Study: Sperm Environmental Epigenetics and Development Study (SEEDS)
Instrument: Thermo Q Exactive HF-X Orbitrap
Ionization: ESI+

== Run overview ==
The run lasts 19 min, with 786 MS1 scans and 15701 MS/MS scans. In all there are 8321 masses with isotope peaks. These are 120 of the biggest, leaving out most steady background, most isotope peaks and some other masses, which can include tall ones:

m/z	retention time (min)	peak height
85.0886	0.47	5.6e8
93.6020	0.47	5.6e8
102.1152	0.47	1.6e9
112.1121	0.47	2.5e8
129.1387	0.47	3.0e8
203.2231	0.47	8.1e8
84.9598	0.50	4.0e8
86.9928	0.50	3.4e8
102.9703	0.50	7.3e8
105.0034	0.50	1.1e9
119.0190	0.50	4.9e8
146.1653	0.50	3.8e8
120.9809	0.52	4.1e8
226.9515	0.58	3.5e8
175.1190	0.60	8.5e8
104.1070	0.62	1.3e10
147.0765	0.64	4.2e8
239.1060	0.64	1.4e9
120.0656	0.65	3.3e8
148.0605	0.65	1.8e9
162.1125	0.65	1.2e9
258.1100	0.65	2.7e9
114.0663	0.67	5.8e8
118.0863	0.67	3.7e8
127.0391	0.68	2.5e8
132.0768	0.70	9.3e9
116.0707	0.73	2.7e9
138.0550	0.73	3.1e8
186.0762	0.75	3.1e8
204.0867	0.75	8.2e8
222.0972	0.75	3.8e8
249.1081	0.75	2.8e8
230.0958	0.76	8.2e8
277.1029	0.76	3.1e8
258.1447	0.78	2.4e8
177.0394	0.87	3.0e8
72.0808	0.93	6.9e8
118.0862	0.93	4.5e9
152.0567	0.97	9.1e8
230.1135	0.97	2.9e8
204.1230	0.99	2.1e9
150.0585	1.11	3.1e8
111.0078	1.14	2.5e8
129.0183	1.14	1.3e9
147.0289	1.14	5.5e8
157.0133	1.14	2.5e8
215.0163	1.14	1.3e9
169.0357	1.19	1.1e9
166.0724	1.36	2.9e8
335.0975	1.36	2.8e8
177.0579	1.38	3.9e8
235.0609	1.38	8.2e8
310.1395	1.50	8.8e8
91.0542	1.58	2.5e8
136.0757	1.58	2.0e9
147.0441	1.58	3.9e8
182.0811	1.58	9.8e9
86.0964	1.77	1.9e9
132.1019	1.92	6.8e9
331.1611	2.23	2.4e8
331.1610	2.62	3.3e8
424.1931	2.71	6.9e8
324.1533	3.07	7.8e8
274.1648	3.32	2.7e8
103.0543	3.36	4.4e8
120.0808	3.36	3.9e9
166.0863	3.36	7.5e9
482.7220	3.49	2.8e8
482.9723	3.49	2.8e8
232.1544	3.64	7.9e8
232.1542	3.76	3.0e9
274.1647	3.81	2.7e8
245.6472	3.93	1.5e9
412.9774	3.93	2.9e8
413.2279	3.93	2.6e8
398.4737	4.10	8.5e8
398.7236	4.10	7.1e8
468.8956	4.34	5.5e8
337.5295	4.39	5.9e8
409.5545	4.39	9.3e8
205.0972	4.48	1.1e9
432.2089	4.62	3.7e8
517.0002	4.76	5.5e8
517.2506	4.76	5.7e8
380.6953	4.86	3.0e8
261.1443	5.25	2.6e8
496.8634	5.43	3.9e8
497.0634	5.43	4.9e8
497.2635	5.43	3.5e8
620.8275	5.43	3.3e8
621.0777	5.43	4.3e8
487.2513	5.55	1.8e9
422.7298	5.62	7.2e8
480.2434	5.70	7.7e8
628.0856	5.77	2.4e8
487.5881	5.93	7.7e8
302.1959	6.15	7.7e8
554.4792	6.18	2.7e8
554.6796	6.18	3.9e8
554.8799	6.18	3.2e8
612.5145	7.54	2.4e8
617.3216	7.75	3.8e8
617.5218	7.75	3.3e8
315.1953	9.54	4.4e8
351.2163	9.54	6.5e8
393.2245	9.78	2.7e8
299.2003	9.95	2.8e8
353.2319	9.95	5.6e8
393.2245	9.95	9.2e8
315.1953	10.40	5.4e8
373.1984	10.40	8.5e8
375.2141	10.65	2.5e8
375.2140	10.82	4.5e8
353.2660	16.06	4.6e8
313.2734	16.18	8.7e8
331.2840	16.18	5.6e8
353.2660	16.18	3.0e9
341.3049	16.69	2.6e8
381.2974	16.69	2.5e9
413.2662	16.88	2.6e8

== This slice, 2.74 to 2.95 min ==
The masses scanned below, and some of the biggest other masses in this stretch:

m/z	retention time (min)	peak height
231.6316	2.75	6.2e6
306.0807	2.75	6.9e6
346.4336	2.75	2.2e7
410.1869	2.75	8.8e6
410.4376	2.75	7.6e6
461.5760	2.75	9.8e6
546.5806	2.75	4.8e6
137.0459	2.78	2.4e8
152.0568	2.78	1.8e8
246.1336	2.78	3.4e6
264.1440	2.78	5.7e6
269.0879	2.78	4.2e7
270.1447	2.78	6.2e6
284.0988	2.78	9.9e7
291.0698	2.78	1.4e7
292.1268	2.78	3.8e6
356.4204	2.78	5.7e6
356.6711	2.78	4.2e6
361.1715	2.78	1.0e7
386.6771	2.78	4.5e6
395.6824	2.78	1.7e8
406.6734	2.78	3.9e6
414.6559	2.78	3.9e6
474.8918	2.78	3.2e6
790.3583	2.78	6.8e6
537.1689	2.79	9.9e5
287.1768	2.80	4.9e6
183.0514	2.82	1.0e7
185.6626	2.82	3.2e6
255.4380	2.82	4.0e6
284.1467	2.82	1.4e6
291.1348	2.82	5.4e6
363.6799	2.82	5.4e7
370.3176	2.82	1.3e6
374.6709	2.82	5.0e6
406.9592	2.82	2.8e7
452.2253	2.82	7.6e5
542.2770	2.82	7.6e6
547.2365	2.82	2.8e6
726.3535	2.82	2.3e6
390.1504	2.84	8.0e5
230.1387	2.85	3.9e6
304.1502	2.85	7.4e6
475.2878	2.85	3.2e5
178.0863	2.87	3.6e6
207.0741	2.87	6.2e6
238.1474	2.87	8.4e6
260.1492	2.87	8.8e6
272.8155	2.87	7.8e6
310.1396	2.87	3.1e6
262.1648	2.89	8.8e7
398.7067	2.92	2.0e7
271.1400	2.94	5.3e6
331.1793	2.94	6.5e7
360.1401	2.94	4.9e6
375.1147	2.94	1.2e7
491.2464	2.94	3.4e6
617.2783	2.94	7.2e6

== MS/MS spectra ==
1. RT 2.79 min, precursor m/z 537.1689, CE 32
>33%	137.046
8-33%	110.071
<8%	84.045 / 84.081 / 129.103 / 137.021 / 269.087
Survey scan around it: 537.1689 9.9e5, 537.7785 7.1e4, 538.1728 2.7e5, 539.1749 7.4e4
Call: Composition C20H25N8O10+; not identified further. Likely class: Purine nucleosides.
Assigned peaks: 84.081 C5H10N+; 110.071 C5H8N3+; 129.103 C6H13N2O+; 137.046 C5H5N4O+

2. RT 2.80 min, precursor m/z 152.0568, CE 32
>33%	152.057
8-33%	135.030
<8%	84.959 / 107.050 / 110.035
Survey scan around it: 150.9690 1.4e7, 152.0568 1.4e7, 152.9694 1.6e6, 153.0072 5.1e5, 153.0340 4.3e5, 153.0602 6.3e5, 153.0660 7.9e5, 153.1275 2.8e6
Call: Composition C5H6N5O+; not identified further.
Assigned peaks: 110.035 C4H4N3O+ (loss of CH2N2); 135.030 C5H3N4O+ (loss of NH3); 152.057 precursor

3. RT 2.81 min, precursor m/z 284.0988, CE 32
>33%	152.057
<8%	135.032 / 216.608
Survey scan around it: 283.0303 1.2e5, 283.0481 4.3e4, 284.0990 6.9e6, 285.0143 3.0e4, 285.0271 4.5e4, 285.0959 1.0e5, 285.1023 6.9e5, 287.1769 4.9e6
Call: Likely formula C10H13N5O5 ([M+H]+, ion C10H14N5O5+).
Structure candidates for C10H13N5O5 [M+H]+, most likely first: Guanosine, Nc1nc2c(ncn2C2OC(CO)C(O)C2O)c(=O)[nH]1 (0.28); Crotonoside, Nc1nc(O)nc2c1ncn2C1OC(CO)C(O)C1O (0.04); something else (0.68)
Assigned peaks: 152.057 C5H6N5O+

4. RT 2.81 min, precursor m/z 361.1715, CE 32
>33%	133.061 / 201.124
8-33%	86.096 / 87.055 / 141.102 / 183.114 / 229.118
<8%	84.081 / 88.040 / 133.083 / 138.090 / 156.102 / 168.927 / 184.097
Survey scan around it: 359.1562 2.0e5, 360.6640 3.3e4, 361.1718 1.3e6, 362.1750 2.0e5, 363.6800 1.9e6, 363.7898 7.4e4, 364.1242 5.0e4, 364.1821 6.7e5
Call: Likely formula C14H24N4O7 ([M+H]+, ion C14H25N4O7+). Likely class: Polypeptides.
Structure candidates for C14H24N4O7 [M+H]+, most likely first: Asp-Leu-Asn, CC(C)CC(NC(=O)C(N)CC(=O)O)C(=O)NC(CC(N)=O)C(=O)O (0.15); something else (0.85)
Assigned peaks: 86.096 C5H12N+; 87.055 C3H7N2O+; 88.040 C3H6NO2+; 133.061 C4H9N2O3+; 141.102 C7H13N2O+; 156.102 C8H14NO2+; 183.114 C9H15N2O2+; 184.097 C9H14NO3+; 201.124 C9H17N2O3+; 229.118 C10H17N2O4+

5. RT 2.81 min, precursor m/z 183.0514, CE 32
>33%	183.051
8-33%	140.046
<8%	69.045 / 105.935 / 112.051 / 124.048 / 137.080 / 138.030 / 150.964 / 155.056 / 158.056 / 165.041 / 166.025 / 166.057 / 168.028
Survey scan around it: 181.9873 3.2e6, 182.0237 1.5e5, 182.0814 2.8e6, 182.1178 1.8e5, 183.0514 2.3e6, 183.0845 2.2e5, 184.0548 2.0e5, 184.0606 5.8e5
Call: Neutral formula C6H6N4O3 ([M+H]+); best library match 7-Methyluric acid, SMILES Cn1c(=O)[nH]c2[nH]c(=O)[nH]c(=O)c21. (Organoheterocyclic compounds / Imidazopyrimidines).
Assigned peaks: 69.045 C3H5N2+; 112.051 C4H6N3O+ (loss of C2HNO2); 138.030 C5H4N3O2+ (loss of CH3NO); 140.046 C5H6N3O2+ (loss of HNCO); 155.056 C5H7N4O2+ (loss of CO); 165.041 C6H5N4O2+ (loss of H2O); 166.025 C6H4N3O3+ (loss of NH3); 168.028 C5H4N4O3+•; 183.051 precursor

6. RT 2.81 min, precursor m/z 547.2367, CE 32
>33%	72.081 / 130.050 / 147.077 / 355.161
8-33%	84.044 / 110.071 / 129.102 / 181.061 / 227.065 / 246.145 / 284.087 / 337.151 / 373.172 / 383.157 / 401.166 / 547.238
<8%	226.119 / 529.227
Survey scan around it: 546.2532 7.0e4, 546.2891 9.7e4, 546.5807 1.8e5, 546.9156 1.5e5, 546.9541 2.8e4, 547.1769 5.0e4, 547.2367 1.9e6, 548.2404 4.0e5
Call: Likely formula C21H34N6O11 ([M+H]+, ion C21H35N6O11+). Likely class: Polypeptides.
Structure candidates for C21H34N6O11 [M+H]+, most likely first: CC(C)C(NC(=O)CNC(=O)C(CC(=O)O)NC(=O)C(N)CCC(=O)O)C(=O)NC(CCC(N)=O)C(=O)O (in silico) (0.13); something else (0.87)
Assigned peaks: 72.081 C4H10N+; 84.044 C4H6NO+; 110.071 C5H8N3+; 129.102 C6H13N2O+; 130.050 C5H8NO3+; 147.077 C5H11N2O3+; 181.061 C8H9N2O3+; 226.119 C10H16N3O3+; 246.145 C10H20N3O4+; 284.087 C11H14N3O6+; 383.157 C16H23N4O7+; 401.166 C16H25N4O8+; 529.227 C21H33N6O10+ (loss of H2O); 547.238 precursor

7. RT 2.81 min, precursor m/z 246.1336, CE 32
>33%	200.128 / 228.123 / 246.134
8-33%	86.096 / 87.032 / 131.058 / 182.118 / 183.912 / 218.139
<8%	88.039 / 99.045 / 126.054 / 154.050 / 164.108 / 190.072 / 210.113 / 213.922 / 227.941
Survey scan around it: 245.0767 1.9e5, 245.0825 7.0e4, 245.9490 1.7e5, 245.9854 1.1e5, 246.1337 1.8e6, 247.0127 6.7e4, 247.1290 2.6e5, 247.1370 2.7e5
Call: Composition C11H20NO5+; not identified further. Likely class: Carboxylic acids and derivatives.
Assigned peaks: 86.096 C5H12N+; 164.108 C10H14NO+; 182.118 C10H16NO2+ (loss of CH2O2 + H2O); 190.072 C7H12NO5+ (loss of C4H8); 200.128 C10H18NO3+ (loss of CH2O2); 210.113 C11H16NO3+ (loss of 2 H2O); 218.139 C10H20NO4+ (loss of CO); 228.123 C11H18NO4+ (loss of H2O); 246.134 precursor

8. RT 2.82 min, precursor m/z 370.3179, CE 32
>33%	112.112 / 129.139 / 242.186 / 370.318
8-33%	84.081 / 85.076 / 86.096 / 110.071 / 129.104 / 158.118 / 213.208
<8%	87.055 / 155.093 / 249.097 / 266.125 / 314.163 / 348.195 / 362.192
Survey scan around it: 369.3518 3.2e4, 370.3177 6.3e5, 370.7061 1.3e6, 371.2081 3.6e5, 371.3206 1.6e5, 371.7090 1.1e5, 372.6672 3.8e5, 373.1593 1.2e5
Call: Candidate ion formulas, none certain: C19H40N5O2+ 0.51. Top candidate: [M+H]+ of C19H39N5O2. If C19H40N5O2+: fragment formulas: 242.186 C12H24N3O2+, 213.208 C11H25N4+, 158.118 C8H16NO2+, 155.093 C6H11N4O+, 129.139 C7H17N2+, 112.112 C7H14N+, 110.071 C5H8N3+, 87.055 C3H7N2O+, 86.096 C5H12N+, 85.076 C4H9N2+, 84.081 C5H10N+. The spectrum may be mixed.

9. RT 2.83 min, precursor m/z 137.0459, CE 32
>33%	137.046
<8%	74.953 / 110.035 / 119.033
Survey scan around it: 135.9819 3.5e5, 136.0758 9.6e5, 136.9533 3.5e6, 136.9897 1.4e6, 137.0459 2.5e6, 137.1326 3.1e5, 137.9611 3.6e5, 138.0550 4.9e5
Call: Tentatively Allopurinol, Oc1ncnc2n[nH]cc12 or a related isomer (C5H4N4O, [M+H]+). The spectrum may be mixed.

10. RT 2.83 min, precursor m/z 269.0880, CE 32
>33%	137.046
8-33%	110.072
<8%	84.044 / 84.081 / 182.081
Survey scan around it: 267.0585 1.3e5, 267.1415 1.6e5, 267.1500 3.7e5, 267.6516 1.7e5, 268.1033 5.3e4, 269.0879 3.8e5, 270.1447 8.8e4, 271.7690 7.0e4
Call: [M+H]+ of C10H12N4O5, probably Inosine, O=c1nc[nH]c2c1ncn2C1OC(CO)C(O)C1O. Likely class: Purine nucleosides.
Structure candidates for C10H12N4O5 [M+H]+, most likely first: Inosine, O=c1nc[nH]c2c1ncn2C1OC(CO)C(O)C1O (0.73); Allopurinol riboside, OCC1OC(n2ncc3c(O)ncnc32)C(O)C1O (0.10); something else (0.17)
Assigned peaks: 84.044 C4H6NO+; 84.081 C5H10N+; 110.072 C5H8N3+; 137.046 C5H5N4O+; 182.081 C9H12NO3+ (loss of CHN3O2)

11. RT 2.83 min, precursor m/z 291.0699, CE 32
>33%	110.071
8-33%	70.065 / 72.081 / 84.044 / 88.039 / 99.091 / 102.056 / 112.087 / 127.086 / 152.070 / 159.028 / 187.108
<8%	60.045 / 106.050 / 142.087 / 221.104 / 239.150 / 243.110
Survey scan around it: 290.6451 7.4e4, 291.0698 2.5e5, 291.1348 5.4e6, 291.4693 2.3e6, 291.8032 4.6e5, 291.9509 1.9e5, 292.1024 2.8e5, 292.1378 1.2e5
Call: Appears at about the same time as scan 10, and together they fit one molecule, C10H12N4O5, as [M+H]+ there and [M+Na]+ here. Tentatively Inosine, O=c1nc[nH]c2c1ncn2C1OC(CO)C(O)C1O (C10H12N4O5, [M+Na]+). A better scan would help confirm this. The spectrum may be mixed.
Structure candidates for C10H12N4O5 [M+Na]+, most likely first: Inosine, O=c1nc[nH]c2c1ncn2C1OC(CO)C(O)C1O (0.59); O=C1N=CN=C2C1C=NN2C1OC(CO)C(O)C1O (0.08); 2-(hydroxymethyl)-5-(7H-purin-6-yloxy)oxolane-3,4-diol, OCC1OC(Oc2ncnc3nc[nH]c23)C(O)C1O (0.03); something else (0.30)
Assigned peaks: 60.045 C2H6NO+; 70.065 C4H8N+; 72.081 C4H10N+; 84.044 C4H6NO+; 88.039 C3H6NO2+; 102.056 C4H8NO2+; 106.050 C3H8NO3+; 110.071 C5H8N3+; 112.087 C5H10N3+; 127.086 C6H11N2O+; 142.087 C7H12NO2+; 152.070 C8H10NO2+; 159.028 C5H4N4NaO+

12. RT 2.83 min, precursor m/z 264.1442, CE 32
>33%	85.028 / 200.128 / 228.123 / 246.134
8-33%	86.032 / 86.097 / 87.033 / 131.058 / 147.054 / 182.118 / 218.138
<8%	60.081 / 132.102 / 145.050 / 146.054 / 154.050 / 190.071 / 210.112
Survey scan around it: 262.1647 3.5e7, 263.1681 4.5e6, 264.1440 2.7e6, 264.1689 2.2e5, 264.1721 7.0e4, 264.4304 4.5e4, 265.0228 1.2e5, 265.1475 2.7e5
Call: Level 3: related to the [M+H]+ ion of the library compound, CC(C)CC(NC(C=O)C(O)C(O)C(O)CO)C(=O)O, with -CH2O (-30.0106 Da). Formula C11H21NO6, [M+H]+. The link is tentative.
Assigned peaks: 85.028 C4H5O2+; 86.097 C5H12N+; 132.102 C6H14NO2+; 182.118 C10H16NO2+; 190.071 C7H12NO5+ (loss of C4H10O); 200.128 C10H18NO3+ (loss of CH2O2 + H2O); 210.112 C11H16NO3+ (loss of 3 H2O); 218.138 C10H20NO4+ (loss of CH2O2); 228.123 C11H18NO4+ (loss of 2 H2O); 246.134 C11H20NO5+ (loss of H2O)

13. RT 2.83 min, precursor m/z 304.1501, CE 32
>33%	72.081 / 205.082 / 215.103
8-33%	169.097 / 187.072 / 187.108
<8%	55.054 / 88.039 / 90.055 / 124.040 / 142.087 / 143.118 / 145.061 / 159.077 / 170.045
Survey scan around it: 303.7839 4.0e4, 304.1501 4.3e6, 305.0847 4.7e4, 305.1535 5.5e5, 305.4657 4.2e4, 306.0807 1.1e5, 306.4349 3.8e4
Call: Likely formula C12H21N3O6 ([M+H]+, ion C12H22N3O6+). Likely class: Polypeptides.
Assigned peaks: 55.054 C4H7+; 72.081 C4H10N+; 90.055 C3H8NO2+; 124.040 C6H6NO2+; 169.097 C8H13N2O2+; 170.045 C7H8NO4+; 187.072 C7H11N2O4+; 187.108 C8H15N2O3+; 205.082 C7H13N2O5+ (loss of C5H9NO); 215.103 C9H15N2O4+ (loss of C3H7NO2)

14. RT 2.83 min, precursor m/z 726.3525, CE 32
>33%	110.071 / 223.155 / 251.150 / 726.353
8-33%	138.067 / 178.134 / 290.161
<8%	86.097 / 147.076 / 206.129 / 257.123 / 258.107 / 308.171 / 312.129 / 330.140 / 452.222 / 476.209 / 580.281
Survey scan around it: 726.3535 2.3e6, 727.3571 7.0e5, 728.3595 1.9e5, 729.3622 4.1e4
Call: Likely formula C29H47N11O11 ([M+H]+, ion C29H48N11O11+).
Structure candidates for C29H47N11O11 [M+H]+, most likely first: CC(C)CC(NC(=O)C(N)Cc1cnc[nH]1)C(=O)NCC(=O)NCC(=O)NC(CO)C(=O)NC(CCC(N)=O)C(=O)NC(CCC(N)=O)C(=O)O (in silico) (0.11); something else (0.89)
Assigned peaks: 86.097 C5H12N+; 110.071 C5H8N3+; 138.067 C6H8N3O+; 147.076 C5H11N2O3+; 178.134 C10H16N3+; 206.129 C11H16N3O+; 223.155 C11H19N4O+; 251.150 C12H19N4O2+; 312.129 C11H22NO9+; 452.222 C14H30N9O8+; 476.209 C17H30N7O9+; 580.281 C19H38N11O10+; 726.353 precursor

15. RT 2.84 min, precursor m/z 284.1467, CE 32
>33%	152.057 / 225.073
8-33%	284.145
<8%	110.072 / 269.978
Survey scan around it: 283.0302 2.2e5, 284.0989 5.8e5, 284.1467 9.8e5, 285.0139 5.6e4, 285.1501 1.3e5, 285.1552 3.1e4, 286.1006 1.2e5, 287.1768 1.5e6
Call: Likely formula C12H23NO5 ([M+Na]+, ion C12H23NNaO5+).
Assigned peaks: 225.073 C9H14NaO5+ (loss of C3H9N); 284.145 precursor

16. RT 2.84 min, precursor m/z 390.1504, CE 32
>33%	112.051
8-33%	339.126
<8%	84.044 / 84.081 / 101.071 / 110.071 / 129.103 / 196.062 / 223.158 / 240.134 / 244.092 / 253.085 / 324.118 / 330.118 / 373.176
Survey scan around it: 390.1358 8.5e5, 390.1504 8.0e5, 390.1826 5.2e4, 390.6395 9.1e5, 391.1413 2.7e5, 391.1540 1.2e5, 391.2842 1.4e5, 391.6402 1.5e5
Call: Best ion formula, uncertain: C18H21N4O6+. The selected precursor is its M+1 isotope peak. The spectrum may be mixed.

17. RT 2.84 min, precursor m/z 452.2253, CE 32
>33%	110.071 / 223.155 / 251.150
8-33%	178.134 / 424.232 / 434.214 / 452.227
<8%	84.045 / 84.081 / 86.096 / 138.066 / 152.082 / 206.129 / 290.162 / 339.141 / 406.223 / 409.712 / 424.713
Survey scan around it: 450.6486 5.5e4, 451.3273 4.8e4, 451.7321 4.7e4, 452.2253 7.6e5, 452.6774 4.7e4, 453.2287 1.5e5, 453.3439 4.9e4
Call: Best ion formula, uncertain: C19H30N7O6+.
Assigned peaks: 84.081 C5H10N+; 86.096 C5H12N+; 110.071 C5H8N3+; 138.066 C6H8N3O+; 152.082 C7H10N3O+; 178.134 C10H16N3+; 223.155 C11H19N4O+; 251.150 C12H19N4O2+; 424.232 C18H30N7O5+ (loss of CO); 434.214 C19H28N7O5+ (loss of H2O); 452.227 precursor

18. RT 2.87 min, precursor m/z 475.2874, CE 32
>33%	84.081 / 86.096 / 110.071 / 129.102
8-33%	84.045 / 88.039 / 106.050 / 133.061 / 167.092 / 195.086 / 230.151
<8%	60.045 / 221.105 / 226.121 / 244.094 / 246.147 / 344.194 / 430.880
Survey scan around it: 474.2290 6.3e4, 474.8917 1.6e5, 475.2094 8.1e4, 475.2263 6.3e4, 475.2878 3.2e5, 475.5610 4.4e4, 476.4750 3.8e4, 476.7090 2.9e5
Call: Likely formula C20H38N6O7 ([M+H]+, ion C20H39N6O7+). A better scan would help confirm this. The spectrum may be mixed.
Assigned peaks: 60.045 C2H6NO+; 84.045 C4H6NO+; 84.081 C5H10N+; 86.096 C5H12N+; 88.039 C3H6NO2+; 106.050 C3H8NO3+; 110.071 C5H8N3+; 129.102 C6H13N2O+; 133.061 C4H9N2O3+; 195.086 C7H15O6+; 244.094 C9H14N3O5+

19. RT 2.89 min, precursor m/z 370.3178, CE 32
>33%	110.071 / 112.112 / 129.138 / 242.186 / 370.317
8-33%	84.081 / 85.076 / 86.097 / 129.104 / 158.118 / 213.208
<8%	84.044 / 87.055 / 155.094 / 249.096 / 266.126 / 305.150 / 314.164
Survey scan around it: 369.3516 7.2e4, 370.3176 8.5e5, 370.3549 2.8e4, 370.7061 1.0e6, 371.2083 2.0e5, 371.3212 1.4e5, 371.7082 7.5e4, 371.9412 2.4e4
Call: Candidate ion formulas, none certain: C19H40N5O2+ 0.55. Top candidate: [M+H]+ of C19H39N5O2. If C19H40N5O2+: fragment formulas: 242.186 C12H24N3O2+, 213.208 C11H25N4+, 158.118 C8H16NO2+, 155.094 C6H11N4O+, 129.138 C7H17N2+, 112.112 C7H14N+, 110.071 C5H8N3+, 87.055 C3H7N2O+, 86.097 C5H12N+, 85.076 C4H9N2+, 84.081 C5H10N+, 84.044 C4H6NO+. The spectrum may be mixed.

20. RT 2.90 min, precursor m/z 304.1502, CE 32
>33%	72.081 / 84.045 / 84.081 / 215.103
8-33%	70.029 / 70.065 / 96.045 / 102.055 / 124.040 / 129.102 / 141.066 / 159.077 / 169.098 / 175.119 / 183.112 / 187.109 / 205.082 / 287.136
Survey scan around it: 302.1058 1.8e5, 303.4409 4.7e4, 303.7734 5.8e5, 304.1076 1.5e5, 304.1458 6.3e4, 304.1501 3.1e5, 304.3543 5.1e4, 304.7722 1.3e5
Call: Likely formula C12H21N3O6 ([M+H]+, ion C12H22N3O6+).
Assigned peaks: 70.029 C3H4NO+; 70.065 C4H8N+; 72.081 C4H10N+; 84.045 C4H6NO+; 84.081 C5H10N+; 96.045 C5H6NO+; 102.055 C4H8NO2+; 124.040 C6H6NO2+; 129.102 C6H13N2O+; 141.066 C6H9N2O2+; 159.077 C6H11N2O3+; 169.098 C8H13N2O2+; 183.112 C9H15N2O2+; 187.109 C8H15N2O3+; 205.082 C7H13N2O5+ (loss of C5H9NO); 215.103 C9H15N2O4+ (loss of C3H7NO2)

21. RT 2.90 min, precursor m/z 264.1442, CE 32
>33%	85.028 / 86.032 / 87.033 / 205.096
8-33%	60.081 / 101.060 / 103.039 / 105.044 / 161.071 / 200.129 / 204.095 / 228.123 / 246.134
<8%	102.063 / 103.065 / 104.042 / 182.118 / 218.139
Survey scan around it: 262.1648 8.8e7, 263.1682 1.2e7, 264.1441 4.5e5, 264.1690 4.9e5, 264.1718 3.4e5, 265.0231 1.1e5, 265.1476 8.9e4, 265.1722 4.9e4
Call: Best ion formula, uncertain: C11H22NO6+. The spectrum may be mixed.
Assigned peaks: 60.081 C3H10N+; 85.028 C4H5O2+; 101.060 C5H9O2+; 103.039 C4H7O3+; 182.118 C10H16NO2+; 200.129 C10H18NO3+ (loss of CH2O2 + H2O); 218.139 C10H20NO4+ (loss of CH2O2); 228.123 C11H18NO4+ (loss of 2 H2O); 246.134 C11H20NO5+ (loss of H2O)

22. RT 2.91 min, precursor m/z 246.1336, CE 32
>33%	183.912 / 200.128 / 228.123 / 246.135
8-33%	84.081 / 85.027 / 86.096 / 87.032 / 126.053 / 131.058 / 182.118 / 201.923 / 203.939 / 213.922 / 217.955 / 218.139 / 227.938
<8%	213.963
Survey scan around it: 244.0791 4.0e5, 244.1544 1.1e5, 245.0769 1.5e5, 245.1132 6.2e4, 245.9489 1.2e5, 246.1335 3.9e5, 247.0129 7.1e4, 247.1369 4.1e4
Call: Appears at about the same time as scan 12, and the two masses fit one molecule, C11H21NO6, as [M+H]+ there and [M+H-H2O]+ here. So this ion is probably C11H20NO5+.
Assigned peaks: 84.081 C5H10N+; 86.096 C5H12N+; 182.118 C10H16NO2+ (loss of CH2O2 + H2O); 200.128 C10H18NO3+ (loss of CH2O2); 218.139 C10H20NO4+ (loss of CO); 228.123 C11H18NO4+ (loss of H2O); 246.135 precursor

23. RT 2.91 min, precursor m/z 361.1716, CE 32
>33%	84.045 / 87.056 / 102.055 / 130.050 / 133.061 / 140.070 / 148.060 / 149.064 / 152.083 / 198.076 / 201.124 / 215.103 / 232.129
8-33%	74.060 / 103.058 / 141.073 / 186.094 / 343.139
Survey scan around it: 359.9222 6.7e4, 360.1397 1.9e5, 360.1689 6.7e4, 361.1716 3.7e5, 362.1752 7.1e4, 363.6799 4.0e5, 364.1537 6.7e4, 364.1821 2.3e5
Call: Best ion formula, uncertain: C14H25N4O7+. A better scan would help confirm this.
Structure candidates for C14H24N4O7 [M+H]+, most likely first: Glu-Asn-Val, CC(C)C(NC(=O)C(CC(N)=O)NC(=O)C(N)CCC(=O)O)C(=O)O (0.09); Glu-Val-Asn, CC(C)C(NC(=O)C(N)CCC(=O)O)C(=O)NC(CC(N)=O)C(=O)O (0.06); CCCC(NC(=O)C(CC(N)=O)NC(=O)CCC(N)C(=O)O)C(=O)O (in silico) (0.03); something else (0.82)
Assigned peaks: 74.060 C3H8NO+; 84.045 C4H6NO+; 87.056 C3H7N2O+; 102.055 C4H8NO2+; 130.050 C5H8NO3+; 133.061 C4H9N2O3+; 140.070 C7H10NO2+; 148.060 C5H10NO4+; 152.083 C7H10N3O+; 198.076 C9H12NO4+; 201.124 C9H17N2O3+; 215.103 C9H15N2O4+; 232.129 C9H18N3O4+

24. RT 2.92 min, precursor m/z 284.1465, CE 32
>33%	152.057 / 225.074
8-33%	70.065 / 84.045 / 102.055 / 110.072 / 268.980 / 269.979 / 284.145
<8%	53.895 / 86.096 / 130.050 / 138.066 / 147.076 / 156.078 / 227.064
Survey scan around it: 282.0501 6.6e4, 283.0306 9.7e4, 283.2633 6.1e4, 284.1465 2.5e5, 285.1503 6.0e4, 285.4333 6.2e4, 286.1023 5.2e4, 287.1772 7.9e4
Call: Likely formula C12H23NO5 ([M+Na]+, ion C12H23NNaO5+).
Assigned peaks: 70.065 C4H8N+; 84.045 C4H6NO+; 86.096 C5H12N+; 102.055 C4H8NO2+; 130.050 C5H8NO3+; 225.074 C9H14NaO5+ (loss of C3H9N); 284.145 precursor

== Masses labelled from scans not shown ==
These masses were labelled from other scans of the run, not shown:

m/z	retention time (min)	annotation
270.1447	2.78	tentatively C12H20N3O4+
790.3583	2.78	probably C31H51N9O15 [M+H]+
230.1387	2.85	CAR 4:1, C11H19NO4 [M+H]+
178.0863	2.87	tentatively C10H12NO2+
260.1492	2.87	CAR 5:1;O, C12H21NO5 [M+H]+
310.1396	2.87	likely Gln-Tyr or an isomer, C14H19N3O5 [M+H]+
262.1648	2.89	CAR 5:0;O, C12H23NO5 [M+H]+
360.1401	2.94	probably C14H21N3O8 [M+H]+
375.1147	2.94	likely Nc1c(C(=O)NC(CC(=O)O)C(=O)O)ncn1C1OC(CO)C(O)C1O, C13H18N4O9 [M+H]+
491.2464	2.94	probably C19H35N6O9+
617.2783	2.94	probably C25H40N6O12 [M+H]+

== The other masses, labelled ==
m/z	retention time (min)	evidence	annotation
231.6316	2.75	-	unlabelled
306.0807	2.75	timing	probably [M+Na]+ of the molecule that gives 284.0988 (C10H13N5O5)
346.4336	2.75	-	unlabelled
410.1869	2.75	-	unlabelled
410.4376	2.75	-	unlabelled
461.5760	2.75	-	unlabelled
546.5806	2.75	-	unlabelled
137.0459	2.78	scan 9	tentatively Allopurinol or an isomer, C5H4N4O [M+H]+ (the spectrum may be mixed)
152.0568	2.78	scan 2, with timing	C5H6N5O+, probably an in-source fragment of the molecule that gives 284.0988 (C10H13N5O5)
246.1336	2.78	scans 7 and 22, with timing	probably [M+H-H2O]+ of the molecule that gives 264.1440 (C11H21NO6)
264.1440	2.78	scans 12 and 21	probably C11H21NO6 [M+H]+
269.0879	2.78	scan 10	likely Inosine, C10H12N4O5 [M+H]+
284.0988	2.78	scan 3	probably C10H13N5O5 [M+H]+
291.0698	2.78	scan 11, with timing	probably [M+Na]+ of the molecule that gives 269.0879 (likely Inosine)
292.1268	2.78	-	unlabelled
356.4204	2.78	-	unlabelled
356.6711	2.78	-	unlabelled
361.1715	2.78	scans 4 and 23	probably C14H24N4O7 [M+H]+
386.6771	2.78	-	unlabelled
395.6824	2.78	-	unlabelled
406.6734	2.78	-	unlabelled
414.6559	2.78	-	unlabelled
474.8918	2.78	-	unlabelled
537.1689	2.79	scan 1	C20H25N8O10+
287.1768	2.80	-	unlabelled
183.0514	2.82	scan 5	putatively 7-Methyluric acid, C6H6N4O3 [M+H]+
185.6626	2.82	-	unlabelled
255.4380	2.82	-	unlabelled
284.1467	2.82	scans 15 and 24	probably C12H23NO5 [M+Na]+
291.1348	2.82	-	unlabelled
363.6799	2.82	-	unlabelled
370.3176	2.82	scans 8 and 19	unlabelled
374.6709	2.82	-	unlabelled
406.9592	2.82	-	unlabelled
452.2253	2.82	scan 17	tentatively C19H30N7O6+
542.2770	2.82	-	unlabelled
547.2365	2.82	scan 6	probably C21H34N6O11 [M+H]+
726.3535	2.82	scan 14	probably C29H47N11O11 [M+H]+
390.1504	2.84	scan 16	perhaps an isotope peak of C18H21N4O6+
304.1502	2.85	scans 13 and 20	probably C12H21N3O6 [M+H]+
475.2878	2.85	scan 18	probably C20H38N6O7 [M+H]+ (the spectrum may be mixed)
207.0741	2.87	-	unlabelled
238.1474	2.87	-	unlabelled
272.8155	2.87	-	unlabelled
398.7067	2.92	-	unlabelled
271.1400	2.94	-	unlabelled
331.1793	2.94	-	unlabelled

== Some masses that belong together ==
- At 2.78 min, 2 masses probably come from one molecule, likely Inosine (C10H12N4O5): 269.0879 [M+H]+ and 291.0698 [M+Na]+.
- At 2.78 min, 3 masses probably come from one molecule, C10H13N5O5: 284.0988 [M+H]+, 306.0807 [M+Na]+ and 152.0568 fragment.
- At 2.78 min, 2 masses probably come from one molecule, C11H21NO6: 264.1440 [M+H]+ and 246.1336 [M+H-H2O]+.